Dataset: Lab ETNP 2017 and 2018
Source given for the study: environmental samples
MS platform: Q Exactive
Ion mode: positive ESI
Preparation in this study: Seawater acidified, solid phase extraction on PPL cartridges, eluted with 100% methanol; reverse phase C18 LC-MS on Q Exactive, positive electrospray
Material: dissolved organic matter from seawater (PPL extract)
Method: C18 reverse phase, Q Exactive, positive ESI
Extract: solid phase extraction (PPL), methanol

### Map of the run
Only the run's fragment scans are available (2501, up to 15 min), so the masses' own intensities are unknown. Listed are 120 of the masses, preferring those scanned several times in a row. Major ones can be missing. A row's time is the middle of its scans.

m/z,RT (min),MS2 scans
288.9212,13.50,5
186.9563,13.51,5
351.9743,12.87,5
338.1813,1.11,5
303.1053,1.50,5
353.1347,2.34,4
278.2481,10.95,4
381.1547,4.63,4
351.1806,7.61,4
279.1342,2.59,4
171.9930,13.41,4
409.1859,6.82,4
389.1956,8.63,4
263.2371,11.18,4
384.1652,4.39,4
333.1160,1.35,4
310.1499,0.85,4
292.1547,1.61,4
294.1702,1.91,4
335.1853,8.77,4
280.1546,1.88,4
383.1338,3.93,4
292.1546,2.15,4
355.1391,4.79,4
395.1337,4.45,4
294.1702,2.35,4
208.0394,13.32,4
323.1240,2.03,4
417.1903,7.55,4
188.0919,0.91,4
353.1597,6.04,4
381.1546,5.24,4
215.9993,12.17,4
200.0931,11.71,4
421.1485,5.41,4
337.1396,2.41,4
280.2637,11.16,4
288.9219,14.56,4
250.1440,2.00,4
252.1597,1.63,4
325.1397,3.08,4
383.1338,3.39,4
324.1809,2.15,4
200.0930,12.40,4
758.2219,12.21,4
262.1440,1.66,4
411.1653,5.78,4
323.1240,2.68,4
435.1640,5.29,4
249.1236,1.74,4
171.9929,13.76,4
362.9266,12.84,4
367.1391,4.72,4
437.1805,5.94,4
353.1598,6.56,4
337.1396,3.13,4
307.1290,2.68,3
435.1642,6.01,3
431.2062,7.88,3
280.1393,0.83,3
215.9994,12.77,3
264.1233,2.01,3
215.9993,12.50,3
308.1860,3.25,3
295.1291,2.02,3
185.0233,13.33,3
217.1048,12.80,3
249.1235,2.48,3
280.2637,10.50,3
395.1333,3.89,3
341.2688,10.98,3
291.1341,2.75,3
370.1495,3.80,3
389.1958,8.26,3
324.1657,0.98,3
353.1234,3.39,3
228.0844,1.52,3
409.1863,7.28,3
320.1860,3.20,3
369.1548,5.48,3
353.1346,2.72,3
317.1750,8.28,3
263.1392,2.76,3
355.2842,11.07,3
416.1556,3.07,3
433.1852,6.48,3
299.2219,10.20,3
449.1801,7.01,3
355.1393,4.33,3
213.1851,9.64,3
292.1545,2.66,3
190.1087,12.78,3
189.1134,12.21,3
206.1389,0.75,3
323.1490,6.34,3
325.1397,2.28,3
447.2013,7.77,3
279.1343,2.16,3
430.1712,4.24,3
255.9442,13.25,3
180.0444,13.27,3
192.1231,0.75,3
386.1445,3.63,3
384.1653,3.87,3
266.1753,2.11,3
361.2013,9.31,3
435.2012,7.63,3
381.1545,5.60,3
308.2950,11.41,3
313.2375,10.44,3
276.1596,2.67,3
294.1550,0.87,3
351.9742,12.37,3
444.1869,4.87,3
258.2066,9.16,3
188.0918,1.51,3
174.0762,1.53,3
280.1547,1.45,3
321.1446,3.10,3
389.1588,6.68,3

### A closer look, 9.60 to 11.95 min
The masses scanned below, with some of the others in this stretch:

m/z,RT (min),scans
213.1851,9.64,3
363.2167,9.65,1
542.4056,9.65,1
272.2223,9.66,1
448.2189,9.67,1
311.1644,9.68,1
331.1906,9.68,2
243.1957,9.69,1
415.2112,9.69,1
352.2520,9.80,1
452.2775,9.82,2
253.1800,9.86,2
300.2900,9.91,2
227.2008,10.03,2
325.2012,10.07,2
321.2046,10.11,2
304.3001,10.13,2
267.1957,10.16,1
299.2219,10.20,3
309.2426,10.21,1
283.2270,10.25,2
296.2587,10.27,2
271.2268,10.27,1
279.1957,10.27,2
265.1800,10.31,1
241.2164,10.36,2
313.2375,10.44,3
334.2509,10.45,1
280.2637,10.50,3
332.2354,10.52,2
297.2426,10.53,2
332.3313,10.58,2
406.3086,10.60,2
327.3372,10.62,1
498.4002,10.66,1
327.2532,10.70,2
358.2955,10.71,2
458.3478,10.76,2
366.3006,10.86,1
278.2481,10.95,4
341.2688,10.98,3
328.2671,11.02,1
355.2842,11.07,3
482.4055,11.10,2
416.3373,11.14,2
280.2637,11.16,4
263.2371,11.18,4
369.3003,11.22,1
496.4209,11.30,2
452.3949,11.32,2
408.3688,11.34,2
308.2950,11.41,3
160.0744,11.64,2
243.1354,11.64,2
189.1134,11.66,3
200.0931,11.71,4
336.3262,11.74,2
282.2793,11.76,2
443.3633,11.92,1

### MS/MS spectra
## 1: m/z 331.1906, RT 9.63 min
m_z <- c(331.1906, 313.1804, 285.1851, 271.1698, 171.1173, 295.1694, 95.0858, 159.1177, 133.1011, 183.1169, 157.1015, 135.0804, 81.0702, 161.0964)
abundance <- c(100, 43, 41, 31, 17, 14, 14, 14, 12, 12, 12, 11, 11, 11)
The ion is C20H27O4+. (p = 1.00).
Annotated peaks: 81.0702 C6H9+ | 95.0858 C7H11+ | 133.1011 C10H13+ (C10H14O4 lost) | 135.0804 C9H11O+ (C11H16O3 lost) | 157.1015 C12H13+ (C8H14O4 lost) | 159.1177 C12H15+ (C8H12O4 lost) | 161.0964 C11H13O+ (C9H14O3 lost) | 171.1173 C13H15+ (C7H12O4 lost) | 183.1169 C14H15+ (C6H12O4 lost) | 271.1698 C18H23O2+ (C2H4O2 lost) | 285.1851 C19H25O2+ (CH2O2 lost) | 295.1694 C20H23O2+ (2 H2O lost) | 313.1804 C20H25O3+ (H2O lost) | 331.1906 C20H27O4+ (precursor)

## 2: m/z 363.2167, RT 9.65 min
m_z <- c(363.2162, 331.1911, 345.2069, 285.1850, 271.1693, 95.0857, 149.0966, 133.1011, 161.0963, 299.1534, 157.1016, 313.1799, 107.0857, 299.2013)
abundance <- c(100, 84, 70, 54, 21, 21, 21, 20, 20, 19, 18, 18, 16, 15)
Ion C21H31O5+, likely [M+H]+ of C21H30O5; structure open. (p = 0.95).
Annotated peaks: 95.0857 C7H11+ | 107.0857 C8H11+ | 133.1011 C10H13+ | 149.0966 C10H13O+ | 157.1016 C12H13+ | 161.0963 C11H13O+ | 271.1693 C18H23O2+ (C3H8O3 lost) | 285.1850 C19H25O2+ (C2H6O3 lost) | 299.2013 C20H27O2+ (CH2O2 + H2O lost) | 313.1799 C20H25O3+ | 331.1911 C20H27O4+ (CH4O lost) | 345.2069 C21H29O4+ (H2O lost) | 363.2162 C21H31O5+ (precursor)

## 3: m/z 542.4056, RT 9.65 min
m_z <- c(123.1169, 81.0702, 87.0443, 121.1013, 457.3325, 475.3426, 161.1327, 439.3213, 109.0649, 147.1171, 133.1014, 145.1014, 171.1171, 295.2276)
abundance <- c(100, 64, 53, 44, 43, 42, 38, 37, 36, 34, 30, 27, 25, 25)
Ion C30H56NO7+, likely [M+NH4]+ of C30H52O7; structure open. (p = 0.97).
Chance of each structure for C30H52O7 [M+NH4]+: Cubensic acid, CCC(C)CC(C=C(C)C(O)C(C)C=CC(O)C(C)C=CC(O)C(C)C=C(C)C(O)C(C)C(=O)O)CO 13% | other 87%
Annotated peaks: 81.0702 C6H9+ | 87.0443 C4H7O2+ | 109.0649 C7H9O+ | 121.1013 C9H13+ | 123.1169 C9H15+ | 133.1014 C10H13+ | 145.1014 C11H13+ | 147.1171 C11H15+ | 161.1327 C12H17+ | 171.1171 C13H15+ | 295.2276 C18H31O3+ | 439.3213 C29H43O3+ | 457.3325 C29H45O4+ | 475.3426 C29H47O5+

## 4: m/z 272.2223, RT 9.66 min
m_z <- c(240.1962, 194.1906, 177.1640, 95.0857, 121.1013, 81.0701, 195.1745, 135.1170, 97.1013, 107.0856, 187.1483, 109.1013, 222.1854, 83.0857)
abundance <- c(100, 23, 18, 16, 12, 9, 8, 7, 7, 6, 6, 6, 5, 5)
The ion is C15H30NO3+. (p = 1.00).
Annotated peaks: 81.0701 C6H9+ (C9H21NO3 lost) | 83.0857 C6H11+ (C9H19NO3 lost) | 95.0857 C7H11+ (C8H19NO3 lost) | 97.1013 C7H13+ (C8H17NO3 lost) | 107.0856 C8H11+ | 109.1013 C8H13+ (C7H17NO3 lost) | 121.1013 C9H13+ | 135.1170 C10H15+ | 177.1640 C13H21+ | 187.1483 C14H19+ | 194.1906 C13H24N+ (C2H6O3 lost) | 195.1745 C13H23O+ (C2H7NO2 lost) | 222.1854 C14H24NO+ | 240.1962 C14H26NO2+ (CH4O lost)

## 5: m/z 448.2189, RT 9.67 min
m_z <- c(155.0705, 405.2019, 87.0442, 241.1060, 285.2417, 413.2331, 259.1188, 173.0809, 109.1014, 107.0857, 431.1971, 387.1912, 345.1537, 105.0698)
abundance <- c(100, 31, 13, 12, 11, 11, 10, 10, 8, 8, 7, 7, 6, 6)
Ion C20H34NO10+, likely [M+NH4]+ of C20H30O10; structure open. (p = 0.96).
Chance of each structure for C20H30O10 [M+NH4]+: CC1CC(=O)OC(C)CC(=O)OC(C)CC(=O)OC(C)CC(=O)OC(C)CC(=O)O1 44% | other 56%
Annotated peaks: 87.0442 C4H7O2+ | 105.0698 C8H9+ | 107.0857 C8H11+ | 109.1014 C8H13+ | 155.0705 C8H11O3+ | 173.0809 C8H13O4+ | 259.1188 C12H19O6+ (C8H15NO4 lost)

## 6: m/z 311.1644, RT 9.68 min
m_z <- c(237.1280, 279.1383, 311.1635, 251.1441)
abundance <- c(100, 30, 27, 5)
The ion is C20H23O3+. (p = 1.00).
Annotated peaks: 237.1280 C17H17O+ (C3H6O2 lost) | 251.1441 C18H19O+ (C2H4O2 lost) | 279.1383 C19H19O2+ (CH4O lost) | 311.1635 C20H23O3+ (precursor)

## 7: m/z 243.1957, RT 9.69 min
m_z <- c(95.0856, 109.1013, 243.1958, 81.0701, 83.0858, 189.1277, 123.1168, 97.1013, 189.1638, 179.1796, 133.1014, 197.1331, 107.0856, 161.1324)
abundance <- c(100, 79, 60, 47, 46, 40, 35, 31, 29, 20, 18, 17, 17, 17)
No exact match. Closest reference: Brassylic acid, O=C(O)CCCCCCCCCCCC(=O)O ([M+H-H2O]+ 227.1642), shifted by +16.0313 (+CH4). That gives C14H27O3+. The scaffold is a hypothesis.
Annotated peaks: 81.0701 C6H9+ (C8H18O3 lost) | 83.0858 C6H11+ (C8H16O3 lost) | 95.0856 C7H11+ (C7H16O3 lost) | 97.1013 C7H13+ (C7H14O3 lost) | 107.0856 C8H11+ | 109.1013 C8H13+ (C6H14O3 lost) | 123.1168 C9H15+ (C5H12O3 lost) | 133.1014 C10H13+ | 161.1324 C12H17+ | 179.1796 C13H23+ (CH2O2 + H2O lost) | 189.1638 C14H21+ (3 H2O lost) | 243.1958 C14H27O3+ (precursor)

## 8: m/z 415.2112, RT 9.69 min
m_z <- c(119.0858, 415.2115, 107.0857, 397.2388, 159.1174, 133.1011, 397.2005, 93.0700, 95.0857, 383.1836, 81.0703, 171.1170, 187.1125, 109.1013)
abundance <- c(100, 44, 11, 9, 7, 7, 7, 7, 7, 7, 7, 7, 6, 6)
The ion is C24H31O6+. (p = 0.92).
Annotated peaks: 81.0703 C6H9+ | 93.0700 C7H9+ | 95.0857 C7H11+ | 107.0857 C8H11+ | 109.1013 C8H13+ | 119.0858 C9H11+ | 133.1011 C10H13+ | 159.1174 C12H15+ | 171.1170 C13H15+ | 187.1125 C13H15O+ | 397.2005 C24H29O5+ (H2O lost) | 415.2115 C24H31O6+ (precursor)

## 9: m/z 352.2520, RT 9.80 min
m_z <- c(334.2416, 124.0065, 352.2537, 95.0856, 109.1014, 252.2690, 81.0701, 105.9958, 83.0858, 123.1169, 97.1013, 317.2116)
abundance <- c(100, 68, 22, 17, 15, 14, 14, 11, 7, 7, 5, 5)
Ion C17H38NO4S+, likely [M+H]+ of C17H37NO4S; structure open. (p = 0.98).
Annotated peaks: 81.0701 C6H9+ | 83.0858 C6H11+ | 95.0856 C7H11+ | 97.1013 C7H13+ | 105.9958 C2H4NO2S+ | 109.1014 C8H13+ | 123.1169 C9H15+ | 124.0065 C2H6NO3S+ | 252.2690 C17H34N+ | 334.2416 C17H36NO3S+ (H2O lost) | 352.2537 C17H38NO4S+ (precursor)

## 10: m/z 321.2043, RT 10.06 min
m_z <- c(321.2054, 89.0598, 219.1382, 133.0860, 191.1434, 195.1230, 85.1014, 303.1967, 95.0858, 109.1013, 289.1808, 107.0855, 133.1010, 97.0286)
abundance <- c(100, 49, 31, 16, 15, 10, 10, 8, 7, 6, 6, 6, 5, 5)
The ion is C17H30NaO4+. Another ion of the same compound would help confirm this. (p = 0.92).
Annotated peaks: 85.1014 C6H13+ | 95.0858 C7H11+ | 97.0286 C5H5O2+ | 107.0855 C8H11+ | 109.1013 C8H13+ | 133.1010 C10H13+ | 191.1434 C13H19O+ | 219.1382 C14H19O2+ | 321.2054 C17H30NaO4+ (precursor)

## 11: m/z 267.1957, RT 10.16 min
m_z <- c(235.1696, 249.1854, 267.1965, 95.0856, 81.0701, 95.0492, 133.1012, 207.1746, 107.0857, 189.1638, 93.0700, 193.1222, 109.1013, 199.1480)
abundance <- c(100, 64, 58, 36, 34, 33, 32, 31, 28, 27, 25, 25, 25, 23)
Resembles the [M+H]+ spectrum of Methyl jasmonate (CCC=CCC1C(=O)CCC1CC(=O)OC, m/z 225.1485); the precursor differs by +C3H6. So [M+H]+ of C16H26O3. Treat the relationship as a lead only.
Annotated peaks: 81.0701 C6H9+ (C10H18O3 lost) | 93.0700 C7H9+ (C9H18O3 lost) | 95.0492 C6H7O+ (C10H20O2 lost) | 95.0856 C7H11+ (C9H16O3 lost) | 107.0857 C8H11+ (C8H16O3 lost) | 109.1013 C8H13+ (C8H14O3 lost) | 133.1012 C10H13+ (C6H14O3 lost) | 189.1638 C14H21+ (C2H6O3 lost) | 193.1222 C12H17O2+ (C4H10O lost) | 207.1746 C14H23O+ (C2H4O2 lost) | 235.1696 C15H23O2+ (CH4O lost) | 249.1854 C16H25O2+ (H2O lost) | 267.1965 C16H27O3+ (precursor)

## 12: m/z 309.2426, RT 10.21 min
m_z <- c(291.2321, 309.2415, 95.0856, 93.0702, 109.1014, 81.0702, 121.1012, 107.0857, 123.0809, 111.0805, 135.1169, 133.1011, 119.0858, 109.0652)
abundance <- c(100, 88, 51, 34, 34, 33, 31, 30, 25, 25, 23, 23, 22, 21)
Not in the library, but it fragments like FA 20:3 offset by +1.9793 = +O -CH2. That gives C19H32O3 ([M+H]+). The link is tentative.
Annotated peaks: 81.0702 C6H9+ | 93.0702 C7H9+ | 95.0856 C7H11+ | 107.0857 C8H11+ | 109.0652 C7H9O+ | 109.1014 C8H13+ | 111.0805 C7H11O+ (C12H22O2 lost) | 119.0858 C9H11+ (C10H22O3 lost) | 121.1012 C9H13+ (C10H20O3 lost) | 123.0809 C8H11O+ (C11H22O2 lost) | 133.1011 C10H13+ (C9H20O3 lost) | 135.1169 C10H15+ (C9H18O3 lost) | 291.2321 C19H31O2+ (H2O lost) | 309.2415 C19H33O3+ (precursor)

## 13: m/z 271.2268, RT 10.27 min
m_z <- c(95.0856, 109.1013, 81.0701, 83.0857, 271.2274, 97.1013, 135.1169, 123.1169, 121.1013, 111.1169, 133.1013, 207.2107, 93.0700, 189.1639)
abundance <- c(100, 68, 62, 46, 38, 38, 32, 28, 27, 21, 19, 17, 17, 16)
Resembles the [M+H]+ spectrum of Nephrosteranic acid (CCCCCCCCCCCC1OC(=O)C(C)C1C(=O)O, m/z 299.2217); the precursor differs by -CO. Ion C16H31O3+, neutral C16H30O3. The scaffold is a hypothesis.
Annotated peaks: 81.0701 C6H9+ (C10H22O3 lost) | 83.0857 C6H11+ (C10H20O3 lost) | 93.0700 C7H9+ | 95.0856 C7H11+ (C9H20O3 lost) | 97.1013 C7H13+ (C9H18O3 lost) | 109.1013 C8H13+ (C8H18O3 lost) | 121.1013 C9H13+ | 123.1169 C9H15+ (C7H16O3 lost) | 133.1013 C10H13+ | 135.1169 C10H15+ | 189.1639 C14H21+ | 207.2107 C15H27+ (CH2O2 + H2O lost) | 271.2274 C16H31O3+ (precursor)

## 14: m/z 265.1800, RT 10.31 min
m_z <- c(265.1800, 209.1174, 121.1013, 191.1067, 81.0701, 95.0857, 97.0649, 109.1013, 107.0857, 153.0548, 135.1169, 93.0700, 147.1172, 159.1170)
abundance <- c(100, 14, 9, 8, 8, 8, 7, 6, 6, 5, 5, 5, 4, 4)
Level 3: related to the [M+H-H2O]+ ion of Sclareolide, CC1(C)CCCC2(C)C1CCC1(C)OC(=O)CC12, with +O2 (+31.9898 Da). Ion formula C16H25O3+. Treat the relationship as a lead only.
Annotated peaks: 81.0701 C6H9+ (C10H16O3 lost) | 93.0700 C7H9+ (C9H16O3 lost) | 95.0857 C7H11+ (C9H14O3 lost) | 97.0649 C6H9O+ (C10H16O2 lost) | 107.0857 C8H11+ (C8H14O3 lost) | 109.1013 C8H13+ (C8H12O3 lost) | 121.1013 C9H13+ (C7H12O3 lost) | 135.1169 C10H15+ (C6H10O3 lost) | 147.1172 C11H15+ (C5H10O3 lost) | 153.0548 C8H9O3+ (C8H16 lost) | 159.1170 C12H15+ (C4H10O3 lost) | 191.1067 C12H15O2+ (C4H10O lost) | 209.1174 C12H17O3+ (C4H8 lost) | 265.1800 C16H25O3+ (precursor)

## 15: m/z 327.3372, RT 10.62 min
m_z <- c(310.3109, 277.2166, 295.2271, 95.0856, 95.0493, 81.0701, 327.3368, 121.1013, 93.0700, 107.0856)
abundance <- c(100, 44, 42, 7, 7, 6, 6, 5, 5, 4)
Ion C20H43N2O+, likely [M+H]+ of C20H42N2O; structure open. (p = 0.98).
Annotated peaks: 81.0701 C6H9+ | 93.0700 C7H9+ | 95.0493 C6H7O+ | 95.0856 C7H11+ | 107.0856 C8H11+ | 121.1013 C9H13+ | 310.3109 C20H40NO+ (NH3 lost) | 327.3368 C20H43N2O+ (precursor)

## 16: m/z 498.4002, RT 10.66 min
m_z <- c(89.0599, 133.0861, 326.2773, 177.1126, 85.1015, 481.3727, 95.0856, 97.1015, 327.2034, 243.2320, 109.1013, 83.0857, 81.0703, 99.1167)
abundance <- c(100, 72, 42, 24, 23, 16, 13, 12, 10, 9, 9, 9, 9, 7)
Ion C25H56NO8+, likely [M+NH4]+ of C25H52O8; structure open. (p = 0.98).
Chance of each structure for C25H52O8 [M+NH4]+: CCCCCCCCCCCOCCOCCOCCOCCOCCOCCOCCO 26% | other 74%
Annotated peaks: 81.0703 C6H9+ | 83.0857 C6H11+ | 85.1015 C6H13+ | 89.0599 C4H9O2+ | 95.0856 C7H11+ | 97.1015 C7H13+ | 99.1167 C7H15+ | 109.1013 C8H13+ | 133.0861 C6H13O3+ | 177.1126 C8H17O4+ | 243.2320 C15H31O2+ | 481.3727 C25H53O8+ (NH3 lost)

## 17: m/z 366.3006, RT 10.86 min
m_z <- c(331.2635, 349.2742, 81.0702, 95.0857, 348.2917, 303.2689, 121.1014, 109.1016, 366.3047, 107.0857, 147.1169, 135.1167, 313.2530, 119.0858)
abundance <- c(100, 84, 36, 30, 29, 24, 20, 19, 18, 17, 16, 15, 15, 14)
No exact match. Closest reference: 5-(1,2,4a,5-tetramethyl-7-oxo-3,4,8,8a-tetrahydro-2H-naphthalen-1-yl)-3-methylpentanoic acid, CC1=CC(=O)CC2C1(C)CCC(C)C2(C)CCC(C)CC(=O)O ([M+NH4]+ 338.2690), shifted by +28.0313 (+C2H4). Likely C22H36O3, observed as [M+NH4]+. The formula is firmer than the structure.
Annotated peaks: 81.0702 C6H9+ | 95.0857 C7H11+ | 107.0857 C8H11+ | 109.1016 C8H13+ | 119.0858 C9H11+ | 121.1014 C9H13+ | 135.1167 C10H15+ | 147.1169 C11H15+ | 303.2689 C21H35O+ (CH5NO2 lost) | 313.2530 C22H33O+ (2 H2O + NH3 lost) | 331.2635 C22H35O2+ (H2O + NH3 lost) | 349.2742 C22H37O3+ (NH3 lost) | 366.3047 C22H40NO3+ (precursor)

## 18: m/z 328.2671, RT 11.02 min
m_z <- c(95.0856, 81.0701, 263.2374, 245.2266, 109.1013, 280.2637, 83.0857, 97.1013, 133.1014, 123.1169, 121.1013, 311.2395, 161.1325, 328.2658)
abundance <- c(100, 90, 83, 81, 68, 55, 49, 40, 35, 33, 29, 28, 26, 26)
Formula C19H37NOS ([M+H]+), rings plus double bonds: 2. No structure assigned.
Annotated peaks: 81.0701 C6H9+ | 83.0857 C6H11+ | 95.0856 C7H11+ | 97.1013 C7H13+ | 109.1013 C8H13+ | 121.1013 C9H13+ | 123.1169 C9H15+ | 133.1014 C10H13+ | 161.1325 C12H17+ | 245.2266 C18H29+ | 263.2374 C18H31O+ | 280.2637 C18H34NO+ (CH4S lost) | 328.2658 C19H38NOS+ (precursor)

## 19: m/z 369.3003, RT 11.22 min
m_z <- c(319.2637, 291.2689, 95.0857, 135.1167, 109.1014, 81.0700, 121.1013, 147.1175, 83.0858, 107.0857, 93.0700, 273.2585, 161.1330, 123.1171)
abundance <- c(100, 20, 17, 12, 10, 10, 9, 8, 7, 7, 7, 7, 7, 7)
The ion is C22H41O4+. (p = 1.00). Class: Fatty Acyls.
Annotated peaks: 81.0700 C6H9+ | 83.0858 C6H11+ | 93.0700 C7H9+ | 95.0857 C7H11+ | 107.0857 C8H11+ | 109.1014 C8H13+ | 121.1013 C9H13+ | 123.1171 C9H15+ | 135.1167 C10H15+ | 147.1175 C11H15+ | 161.1330 C12H17+ | 273.2585 C20H33+ | 291.2689 C20H35O+ (C2H6O3 lost) | 319.2637 C21H35O2+

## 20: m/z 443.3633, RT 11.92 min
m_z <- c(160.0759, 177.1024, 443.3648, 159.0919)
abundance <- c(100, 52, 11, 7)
Ion C28H47N2O2+, likely [M+H]+ of C28H46N2O2; structure open. (p = 0.98).
Annotated peaks: 159.0919 C10H11N2+ | 160.0759 C10H10NO+ | 177.1024 C10H13N2O+ | 443.3648 C28H47N2O2+ (precursor)

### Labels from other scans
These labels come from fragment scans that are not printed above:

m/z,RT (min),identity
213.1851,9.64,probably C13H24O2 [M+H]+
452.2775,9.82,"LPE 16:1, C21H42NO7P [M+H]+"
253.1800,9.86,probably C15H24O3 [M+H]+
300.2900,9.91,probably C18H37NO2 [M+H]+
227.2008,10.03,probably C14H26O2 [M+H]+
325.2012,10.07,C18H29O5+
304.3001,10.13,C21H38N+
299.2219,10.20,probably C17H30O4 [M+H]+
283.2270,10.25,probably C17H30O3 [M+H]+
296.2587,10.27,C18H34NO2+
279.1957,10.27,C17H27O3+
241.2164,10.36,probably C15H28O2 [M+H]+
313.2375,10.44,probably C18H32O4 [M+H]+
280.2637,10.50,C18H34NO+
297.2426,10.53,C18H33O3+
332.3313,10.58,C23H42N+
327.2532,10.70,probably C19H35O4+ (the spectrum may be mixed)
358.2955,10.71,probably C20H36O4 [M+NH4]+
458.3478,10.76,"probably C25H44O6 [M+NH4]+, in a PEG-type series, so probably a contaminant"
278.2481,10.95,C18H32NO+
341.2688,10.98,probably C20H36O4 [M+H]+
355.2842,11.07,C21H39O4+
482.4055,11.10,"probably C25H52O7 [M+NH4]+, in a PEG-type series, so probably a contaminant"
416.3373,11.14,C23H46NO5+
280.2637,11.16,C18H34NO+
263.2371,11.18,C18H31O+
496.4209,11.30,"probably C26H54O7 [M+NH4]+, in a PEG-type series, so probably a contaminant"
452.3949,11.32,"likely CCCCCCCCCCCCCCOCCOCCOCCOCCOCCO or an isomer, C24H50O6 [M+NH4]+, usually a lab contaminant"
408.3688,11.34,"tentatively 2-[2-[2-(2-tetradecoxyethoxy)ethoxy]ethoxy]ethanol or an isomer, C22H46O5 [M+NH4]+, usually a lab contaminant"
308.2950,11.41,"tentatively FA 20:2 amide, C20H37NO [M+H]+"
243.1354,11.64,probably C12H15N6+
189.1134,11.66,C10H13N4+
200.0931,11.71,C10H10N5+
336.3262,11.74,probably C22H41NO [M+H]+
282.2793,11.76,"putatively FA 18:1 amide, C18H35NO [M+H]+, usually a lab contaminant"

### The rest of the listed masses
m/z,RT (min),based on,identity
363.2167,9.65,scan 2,probably C21H30O5 [M+H]+
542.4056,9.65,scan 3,probably C30H52O7 [M+NH4]+
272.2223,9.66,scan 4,C15H30NO3+
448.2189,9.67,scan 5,probably C20H30O10 [M+NH4]+
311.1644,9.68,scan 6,C20H23O3+
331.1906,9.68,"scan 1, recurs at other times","C20H27O4+ (perhaps background, or a peak's tail)"
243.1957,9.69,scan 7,C14H27O3+
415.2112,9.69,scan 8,C24H31O6+
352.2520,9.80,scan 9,probably C17H37NO4S [M+H]+
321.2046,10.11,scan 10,probably C17H30NaO4+
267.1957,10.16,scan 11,probably C16H26O3 [M+H]+
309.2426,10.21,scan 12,probably C19H32O3 [M+H]+
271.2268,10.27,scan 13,probably C16H30O3 [M+H]+
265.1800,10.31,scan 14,C16H25O3+
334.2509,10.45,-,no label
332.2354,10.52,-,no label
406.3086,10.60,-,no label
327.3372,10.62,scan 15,probably C20H42N2O [M+H]+
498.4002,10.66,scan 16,probably C25H52O8 [M+NH4]+
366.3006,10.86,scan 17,probably C22H36O3 [M+NH4]+
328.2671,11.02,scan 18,probably C19H37NOS [M+H]+
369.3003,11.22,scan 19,C22H41O4+
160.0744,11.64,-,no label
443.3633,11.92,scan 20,probably C28H46N2O2 [M+H]+